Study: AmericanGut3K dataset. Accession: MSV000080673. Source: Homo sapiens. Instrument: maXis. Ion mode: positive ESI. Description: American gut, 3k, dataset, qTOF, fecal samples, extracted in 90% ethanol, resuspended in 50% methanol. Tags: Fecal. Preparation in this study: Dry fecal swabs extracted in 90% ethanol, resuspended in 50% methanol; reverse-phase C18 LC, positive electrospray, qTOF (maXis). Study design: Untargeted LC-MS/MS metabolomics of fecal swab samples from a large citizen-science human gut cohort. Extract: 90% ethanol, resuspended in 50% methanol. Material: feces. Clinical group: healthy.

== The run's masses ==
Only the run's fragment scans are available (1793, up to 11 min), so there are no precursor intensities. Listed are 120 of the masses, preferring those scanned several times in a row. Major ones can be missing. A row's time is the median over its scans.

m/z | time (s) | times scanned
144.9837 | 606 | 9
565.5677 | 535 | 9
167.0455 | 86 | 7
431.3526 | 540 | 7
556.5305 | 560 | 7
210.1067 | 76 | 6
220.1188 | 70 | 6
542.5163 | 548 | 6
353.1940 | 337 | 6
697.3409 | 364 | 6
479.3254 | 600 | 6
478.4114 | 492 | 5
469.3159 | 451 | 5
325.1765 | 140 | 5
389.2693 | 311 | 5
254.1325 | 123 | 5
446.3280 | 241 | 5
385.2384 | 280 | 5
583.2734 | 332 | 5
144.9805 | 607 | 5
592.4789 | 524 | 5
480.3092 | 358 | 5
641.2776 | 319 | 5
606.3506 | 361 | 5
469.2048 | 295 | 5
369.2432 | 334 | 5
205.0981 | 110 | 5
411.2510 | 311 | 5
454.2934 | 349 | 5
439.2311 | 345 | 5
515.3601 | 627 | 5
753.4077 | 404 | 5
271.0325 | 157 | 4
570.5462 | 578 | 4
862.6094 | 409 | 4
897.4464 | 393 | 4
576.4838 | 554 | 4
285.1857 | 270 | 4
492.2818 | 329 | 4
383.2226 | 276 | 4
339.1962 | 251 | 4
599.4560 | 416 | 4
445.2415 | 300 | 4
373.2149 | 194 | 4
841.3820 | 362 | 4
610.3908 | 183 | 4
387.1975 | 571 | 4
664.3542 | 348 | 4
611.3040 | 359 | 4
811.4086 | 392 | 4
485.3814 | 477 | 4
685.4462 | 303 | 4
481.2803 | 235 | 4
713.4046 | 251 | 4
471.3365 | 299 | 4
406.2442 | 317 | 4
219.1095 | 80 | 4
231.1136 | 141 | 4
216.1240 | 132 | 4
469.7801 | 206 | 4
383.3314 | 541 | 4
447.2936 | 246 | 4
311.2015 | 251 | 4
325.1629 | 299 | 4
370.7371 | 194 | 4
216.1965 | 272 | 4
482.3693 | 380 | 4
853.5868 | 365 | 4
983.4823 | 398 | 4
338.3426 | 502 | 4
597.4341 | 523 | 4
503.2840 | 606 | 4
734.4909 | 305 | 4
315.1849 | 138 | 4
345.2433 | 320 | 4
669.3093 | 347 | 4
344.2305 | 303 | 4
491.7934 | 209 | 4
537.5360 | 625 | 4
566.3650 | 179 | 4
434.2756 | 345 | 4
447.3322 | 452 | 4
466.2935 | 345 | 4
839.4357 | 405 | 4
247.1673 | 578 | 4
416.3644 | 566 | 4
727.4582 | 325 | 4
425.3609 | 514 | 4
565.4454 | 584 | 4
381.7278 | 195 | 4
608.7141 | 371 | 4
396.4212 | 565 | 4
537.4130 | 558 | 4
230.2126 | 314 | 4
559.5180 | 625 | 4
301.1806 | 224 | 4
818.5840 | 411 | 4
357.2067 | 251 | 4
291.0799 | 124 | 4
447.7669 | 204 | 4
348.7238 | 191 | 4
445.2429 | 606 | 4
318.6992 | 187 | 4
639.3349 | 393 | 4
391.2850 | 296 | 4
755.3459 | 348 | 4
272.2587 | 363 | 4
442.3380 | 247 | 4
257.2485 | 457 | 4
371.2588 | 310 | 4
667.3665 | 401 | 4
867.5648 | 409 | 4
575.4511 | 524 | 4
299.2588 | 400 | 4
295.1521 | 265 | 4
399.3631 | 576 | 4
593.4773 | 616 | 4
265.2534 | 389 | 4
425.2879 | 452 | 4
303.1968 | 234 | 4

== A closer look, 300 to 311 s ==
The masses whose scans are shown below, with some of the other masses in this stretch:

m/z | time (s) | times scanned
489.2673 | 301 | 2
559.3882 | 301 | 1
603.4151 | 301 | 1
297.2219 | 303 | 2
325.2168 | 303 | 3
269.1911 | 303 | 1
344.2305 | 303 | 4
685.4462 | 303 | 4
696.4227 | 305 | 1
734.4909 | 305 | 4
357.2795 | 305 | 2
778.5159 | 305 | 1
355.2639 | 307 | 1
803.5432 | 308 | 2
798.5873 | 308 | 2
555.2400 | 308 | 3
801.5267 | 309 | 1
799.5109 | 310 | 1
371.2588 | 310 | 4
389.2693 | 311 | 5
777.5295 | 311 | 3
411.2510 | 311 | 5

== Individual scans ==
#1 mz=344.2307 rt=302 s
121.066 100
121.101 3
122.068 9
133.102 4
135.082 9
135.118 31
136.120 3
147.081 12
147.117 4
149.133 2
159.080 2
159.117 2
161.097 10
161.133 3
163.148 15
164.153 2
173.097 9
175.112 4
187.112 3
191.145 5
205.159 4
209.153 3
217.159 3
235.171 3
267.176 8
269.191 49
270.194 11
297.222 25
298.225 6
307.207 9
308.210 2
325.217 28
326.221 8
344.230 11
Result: Small ions: 163.148 C12H19+, 135.118 C10H15+, 135.082 C9H11O+, 121.066 C8H9O+.

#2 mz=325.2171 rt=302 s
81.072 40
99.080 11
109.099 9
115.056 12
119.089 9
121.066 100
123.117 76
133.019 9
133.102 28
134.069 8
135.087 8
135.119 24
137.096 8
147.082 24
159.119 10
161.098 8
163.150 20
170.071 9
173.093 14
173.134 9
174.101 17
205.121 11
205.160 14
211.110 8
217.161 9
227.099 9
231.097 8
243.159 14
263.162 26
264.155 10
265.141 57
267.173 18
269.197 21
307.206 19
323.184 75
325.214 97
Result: Tentative composition C22H29O2+.

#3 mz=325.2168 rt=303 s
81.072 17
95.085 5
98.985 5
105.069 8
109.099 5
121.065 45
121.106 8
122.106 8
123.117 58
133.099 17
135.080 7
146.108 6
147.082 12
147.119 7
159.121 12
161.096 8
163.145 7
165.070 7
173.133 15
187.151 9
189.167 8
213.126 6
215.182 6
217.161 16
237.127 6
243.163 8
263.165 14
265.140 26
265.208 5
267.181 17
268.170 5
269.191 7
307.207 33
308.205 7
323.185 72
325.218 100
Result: Composition C22H29O2+; not identified further. This scan alone may not settle the call.

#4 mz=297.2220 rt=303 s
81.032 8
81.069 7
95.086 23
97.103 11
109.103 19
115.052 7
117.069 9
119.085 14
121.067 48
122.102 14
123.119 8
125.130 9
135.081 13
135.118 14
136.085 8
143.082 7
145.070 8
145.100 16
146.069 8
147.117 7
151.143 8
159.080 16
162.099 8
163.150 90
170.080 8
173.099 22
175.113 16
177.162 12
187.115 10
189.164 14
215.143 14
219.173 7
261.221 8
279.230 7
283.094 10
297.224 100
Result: Tentative composition C21H29O+. Confidence 0.86.
Ranked candidates:
  CCC1(O)CCC2C3CCC4=CC(=O)C=CC4(C)C3CCC21C as [M+H-H2O]+, p=15%
  CCC1CCC2C3C=CC4=CC(=O)C=CC4(C)C3CCC12C as [M+H]+, p=8%
  CC12C=CC(=O)C=C1C=CC1C2CCC2(C)C1CCC2(C)C as [M+H]+, p=7%
  CCC1=CC2(C)CCC3C(CCC4=CC(=O)C=CC43C)C2C1 as [M+H]+, p=6%
  Carijodienone, C=CC1CCC2C3CCC4(C=CC(=O)C=C4C)C3CCC12C as [M+H]+, p=3%
  other, p=61%
Peaks:
  95.086 C7H11+
  117.069 C9H9+
  119.085 C9H11+
  135.081 C9H11O+
  135.118 C10H15+
  147.117 C11H15+
  163.150 C12H19+
  175.113 C12H15O+
  189.164 C14H21+
  215.143 C15H19O+ (C6H10 lost)
  297.224 precursor

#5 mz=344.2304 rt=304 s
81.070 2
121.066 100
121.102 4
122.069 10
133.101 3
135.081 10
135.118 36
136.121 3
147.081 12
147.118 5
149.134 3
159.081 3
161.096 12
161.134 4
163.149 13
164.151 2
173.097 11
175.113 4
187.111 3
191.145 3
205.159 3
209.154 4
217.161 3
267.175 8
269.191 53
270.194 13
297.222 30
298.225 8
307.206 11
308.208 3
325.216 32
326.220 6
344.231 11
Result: Small ions: 163.149 C12H19+, 147.118 C11H15+, 135.118 C10H15+, 135.081 C9H11O+.

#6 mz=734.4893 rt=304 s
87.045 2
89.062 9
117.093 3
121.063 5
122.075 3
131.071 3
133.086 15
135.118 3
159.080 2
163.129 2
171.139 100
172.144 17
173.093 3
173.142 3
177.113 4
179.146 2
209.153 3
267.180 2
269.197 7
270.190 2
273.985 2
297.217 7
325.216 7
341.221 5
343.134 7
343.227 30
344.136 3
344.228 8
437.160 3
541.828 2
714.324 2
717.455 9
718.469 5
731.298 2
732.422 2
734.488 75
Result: Tentative composition C34H72NO15+. This ion alone may not settle the call. Confidence 0.68.
Peaks:
  133.086 C6H13O3+
  171.139 C10H19O2+
  177.113 C8H17O4+
  325.216 C22H29O2+
  343.227 C22H31O3+
  734.488 precursor

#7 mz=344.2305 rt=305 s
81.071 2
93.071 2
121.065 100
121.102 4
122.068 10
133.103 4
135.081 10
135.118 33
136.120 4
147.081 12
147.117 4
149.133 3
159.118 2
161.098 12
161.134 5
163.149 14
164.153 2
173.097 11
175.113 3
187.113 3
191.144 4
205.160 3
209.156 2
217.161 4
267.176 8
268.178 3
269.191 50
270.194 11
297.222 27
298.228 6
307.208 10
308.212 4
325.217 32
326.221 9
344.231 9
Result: Small ions: 163.149 C12H19+, 135.118 C10H15+.

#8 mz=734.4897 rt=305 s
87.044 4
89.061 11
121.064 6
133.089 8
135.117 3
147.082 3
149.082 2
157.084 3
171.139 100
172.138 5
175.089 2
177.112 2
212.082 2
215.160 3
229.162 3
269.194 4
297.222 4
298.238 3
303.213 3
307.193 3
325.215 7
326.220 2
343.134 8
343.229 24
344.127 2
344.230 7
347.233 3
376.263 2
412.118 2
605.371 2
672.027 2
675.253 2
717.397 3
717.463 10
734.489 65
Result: [M+NH4]+ of C34H68O15; best candidate, uncertain: CCCCCCCC(=O)OCCOCCOCCOCCOCCOCCOCCOCCOCCOCCOCCOCCOCCO. Confidence 0.67. Likely class: Fatty Acyls. This scan alone may not settle the call.
Ranked candidates for C34H68O15 [M+NH4]+:
  CCCCCCCC(=O)OCCOCCOCCOCCOCCOCCOCCOCCOCCOCCOCCOCCOCCO, p=67%
  CCCCC(CC)C(=O)OCCOCCOCCOCCOCCOCCOCCOCCOCCOCCOCCOCCOCCO, p=3%
  other, p=30%
Peaks:
  89.061 C4H9O2+
  121.064 C8H9O+
  171.139 C10H19O2+
  297.222 C21H29O+
  343.229 C22H31O3+
  717.463 C34H69O15+ (NH3 lost)
  734.489 precursor

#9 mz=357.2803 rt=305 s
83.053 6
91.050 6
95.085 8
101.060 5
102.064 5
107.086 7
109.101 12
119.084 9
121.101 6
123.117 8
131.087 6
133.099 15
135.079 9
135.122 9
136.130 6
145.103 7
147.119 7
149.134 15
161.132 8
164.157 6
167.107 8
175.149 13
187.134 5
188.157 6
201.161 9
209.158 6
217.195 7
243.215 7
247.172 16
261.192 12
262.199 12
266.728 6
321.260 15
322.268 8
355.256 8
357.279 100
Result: Tentative composition C24H37O2+.

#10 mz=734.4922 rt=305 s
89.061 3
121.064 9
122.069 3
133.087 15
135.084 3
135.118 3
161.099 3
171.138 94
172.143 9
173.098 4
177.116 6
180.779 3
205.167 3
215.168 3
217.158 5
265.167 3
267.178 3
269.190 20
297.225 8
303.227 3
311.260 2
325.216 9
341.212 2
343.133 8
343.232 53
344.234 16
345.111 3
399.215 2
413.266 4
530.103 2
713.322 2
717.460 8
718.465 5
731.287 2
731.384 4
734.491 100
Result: Composition C34H72NO15+; not identified further. Confidence 0.91. Likely class: Fatty Acyls. This scan alone may not settle the call.
Peaks:
  133.087 C6H13O3+
  171.138 C10H19O2+
  173.098 C12H13O+
  217.158 C15H21O+
  269.190 C19H25O+
  325.216 C22H29O2+
  343.232 C25H29N+•
  718.465 C33H68NO15+ (CH4 lost)
  734.491 precursor

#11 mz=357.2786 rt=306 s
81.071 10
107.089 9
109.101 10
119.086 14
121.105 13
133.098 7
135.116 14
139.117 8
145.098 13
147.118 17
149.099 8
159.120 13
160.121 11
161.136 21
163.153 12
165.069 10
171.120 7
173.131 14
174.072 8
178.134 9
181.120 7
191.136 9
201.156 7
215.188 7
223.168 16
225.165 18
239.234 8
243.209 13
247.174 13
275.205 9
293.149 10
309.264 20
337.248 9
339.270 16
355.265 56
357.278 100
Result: Composition C24H37O2+; not identified further.

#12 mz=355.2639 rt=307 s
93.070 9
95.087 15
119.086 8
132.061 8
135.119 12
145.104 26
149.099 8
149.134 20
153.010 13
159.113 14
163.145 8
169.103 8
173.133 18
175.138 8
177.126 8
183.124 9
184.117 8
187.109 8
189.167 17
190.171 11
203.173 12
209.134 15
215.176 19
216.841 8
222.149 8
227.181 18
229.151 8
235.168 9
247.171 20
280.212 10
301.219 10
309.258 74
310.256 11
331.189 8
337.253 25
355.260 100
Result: Small ions: 173.133 C13H17+, 169.103 C13H13+, 149.134 C11H17+, 119.086 C9H11+, 93.070 C7H9+.

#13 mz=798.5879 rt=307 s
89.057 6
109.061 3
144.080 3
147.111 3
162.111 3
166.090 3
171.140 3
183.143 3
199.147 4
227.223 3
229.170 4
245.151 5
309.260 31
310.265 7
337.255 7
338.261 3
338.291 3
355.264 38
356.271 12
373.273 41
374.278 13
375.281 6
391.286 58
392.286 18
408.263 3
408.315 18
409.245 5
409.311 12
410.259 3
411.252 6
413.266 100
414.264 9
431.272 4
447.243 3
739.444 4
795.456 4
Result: Tentative composition C48H80NO8+. This ion alone may not settle the call. Confidence 0.87.
Peaks:
  309.260 C23H33+
  337.255 C24H33O+
  355.264 C24H35O2+
  356.271 C24H36O2+•
  373.273 C24H37O3+
  391.286 C24H39O4+
  409.311 C28H41O2+
  411.252 C26H35O4+
  414.264 C25H36NO4+

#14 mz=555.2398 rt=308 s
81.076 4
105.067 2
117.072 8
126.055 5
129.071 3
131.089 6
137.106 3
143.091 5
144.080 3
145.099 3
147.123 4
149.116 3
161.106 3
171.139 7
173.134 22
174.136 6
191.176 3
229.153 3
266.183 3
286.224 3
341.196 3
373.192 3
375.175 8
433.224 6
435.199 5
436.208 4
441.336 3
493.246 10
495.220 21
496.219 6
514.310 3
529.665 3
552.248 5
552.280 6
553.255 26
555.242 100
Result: Tentative composition C25H40NaO12+. This ion alone may not settle the call.

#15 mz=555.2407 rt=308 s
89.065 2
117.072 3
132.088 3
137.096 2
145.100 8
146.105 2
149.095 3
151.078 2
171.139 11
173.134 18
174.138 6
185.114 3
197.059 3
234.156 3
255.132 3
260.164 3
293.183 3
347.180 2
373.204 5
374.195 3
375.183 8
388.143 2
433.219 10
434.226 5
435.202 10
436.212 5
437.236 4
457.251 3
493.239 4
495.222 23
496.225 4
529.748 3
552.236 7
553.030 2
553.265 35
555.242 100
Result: Tentative composition C25H40NaO12+. This ion alone may not settle the call. Confidence 0.70.
Peaks:
  137.096 C9H13O+
  149.095 C8H14NaO+
  171.139 C10H19O2+
  173.134 C13H17+
  197.059 C11H10NaO2+
  373.204 C22H29O5+
  436.212 C23H32O8+•
  495.222 C23H36NaO10+ (C2H4O2 lost)
  555.242 precursor

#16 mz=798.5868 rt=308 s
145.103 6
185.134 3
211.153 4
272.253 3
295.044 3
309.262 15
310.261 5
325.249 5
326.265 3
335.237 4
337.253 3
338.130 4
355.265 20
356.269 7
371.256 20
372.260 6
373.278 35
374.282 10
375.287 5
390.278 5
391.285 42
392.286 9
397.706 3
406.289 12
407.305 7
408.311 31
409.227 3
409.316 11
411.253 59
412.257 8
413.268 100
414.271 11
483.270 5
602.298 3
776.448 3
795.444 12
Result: Tentative composition C48H80NO8+. This ion alone may not settle the call. Confidence 0.83.
Peaks:
  335.237 C24H31O+
  355.265 C24H35O2+
  373.278 C27H35N+•
  391.285 C24H39O4+
  406.289 C28H38O2+•
  408.311 C24H42NO4+
  411.253 C26H35O4+
  413.268 C26H37O4+

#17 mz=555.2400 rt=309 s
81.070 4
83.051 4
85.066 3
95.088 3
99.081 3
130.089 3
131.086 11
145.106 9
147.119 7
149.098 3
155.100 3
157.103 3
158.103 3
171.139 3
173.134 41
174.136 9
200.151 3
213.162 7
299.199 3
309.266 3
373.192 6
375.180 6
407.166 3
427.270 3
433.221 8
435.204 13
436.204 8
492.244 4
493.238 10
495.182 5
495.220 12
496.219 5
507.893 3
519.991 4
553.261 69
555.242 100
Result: Tentative composition C25H40NaO12+. This ion alone may not settle the call.

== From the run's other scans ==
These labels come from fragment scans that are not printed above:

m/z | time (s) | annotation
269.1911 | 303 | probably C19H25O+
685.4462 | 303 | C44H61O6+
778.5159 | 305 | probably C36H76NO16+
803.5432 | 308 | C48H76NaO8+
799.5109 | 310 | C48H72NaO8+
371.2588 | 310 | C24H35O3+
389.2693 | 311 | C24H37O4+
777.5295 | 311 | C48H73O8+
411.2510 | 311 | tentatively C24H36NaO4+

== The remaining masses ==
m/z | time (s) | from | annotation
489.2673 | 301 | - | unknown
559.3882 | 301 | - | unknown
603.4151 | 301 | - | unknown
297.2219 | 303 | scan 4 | tentatively C21H29O+
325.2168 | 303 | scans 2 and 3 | tentatively C22H29O2+
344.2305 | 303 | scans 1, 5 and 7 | unknown
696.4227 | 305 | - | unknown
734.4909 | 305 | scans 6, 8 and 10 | tentatively CCCCCCCC(=O)OCCOCCOCCOCCOCCOCCOCCOCCOCCOCCOCCOCCOCCO, C34H68O15 [M+NH4]+, usually a lab contaminant
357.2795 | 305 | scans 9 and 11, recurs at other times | tentatively C24H37O2+ (perhaps background, or a peak's tail)
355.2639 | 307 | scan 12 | unknown
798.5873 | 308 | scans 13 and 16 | tentatively C48H80NO8+
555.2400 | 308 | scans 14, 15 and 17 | tentatively C25H40NaO12+
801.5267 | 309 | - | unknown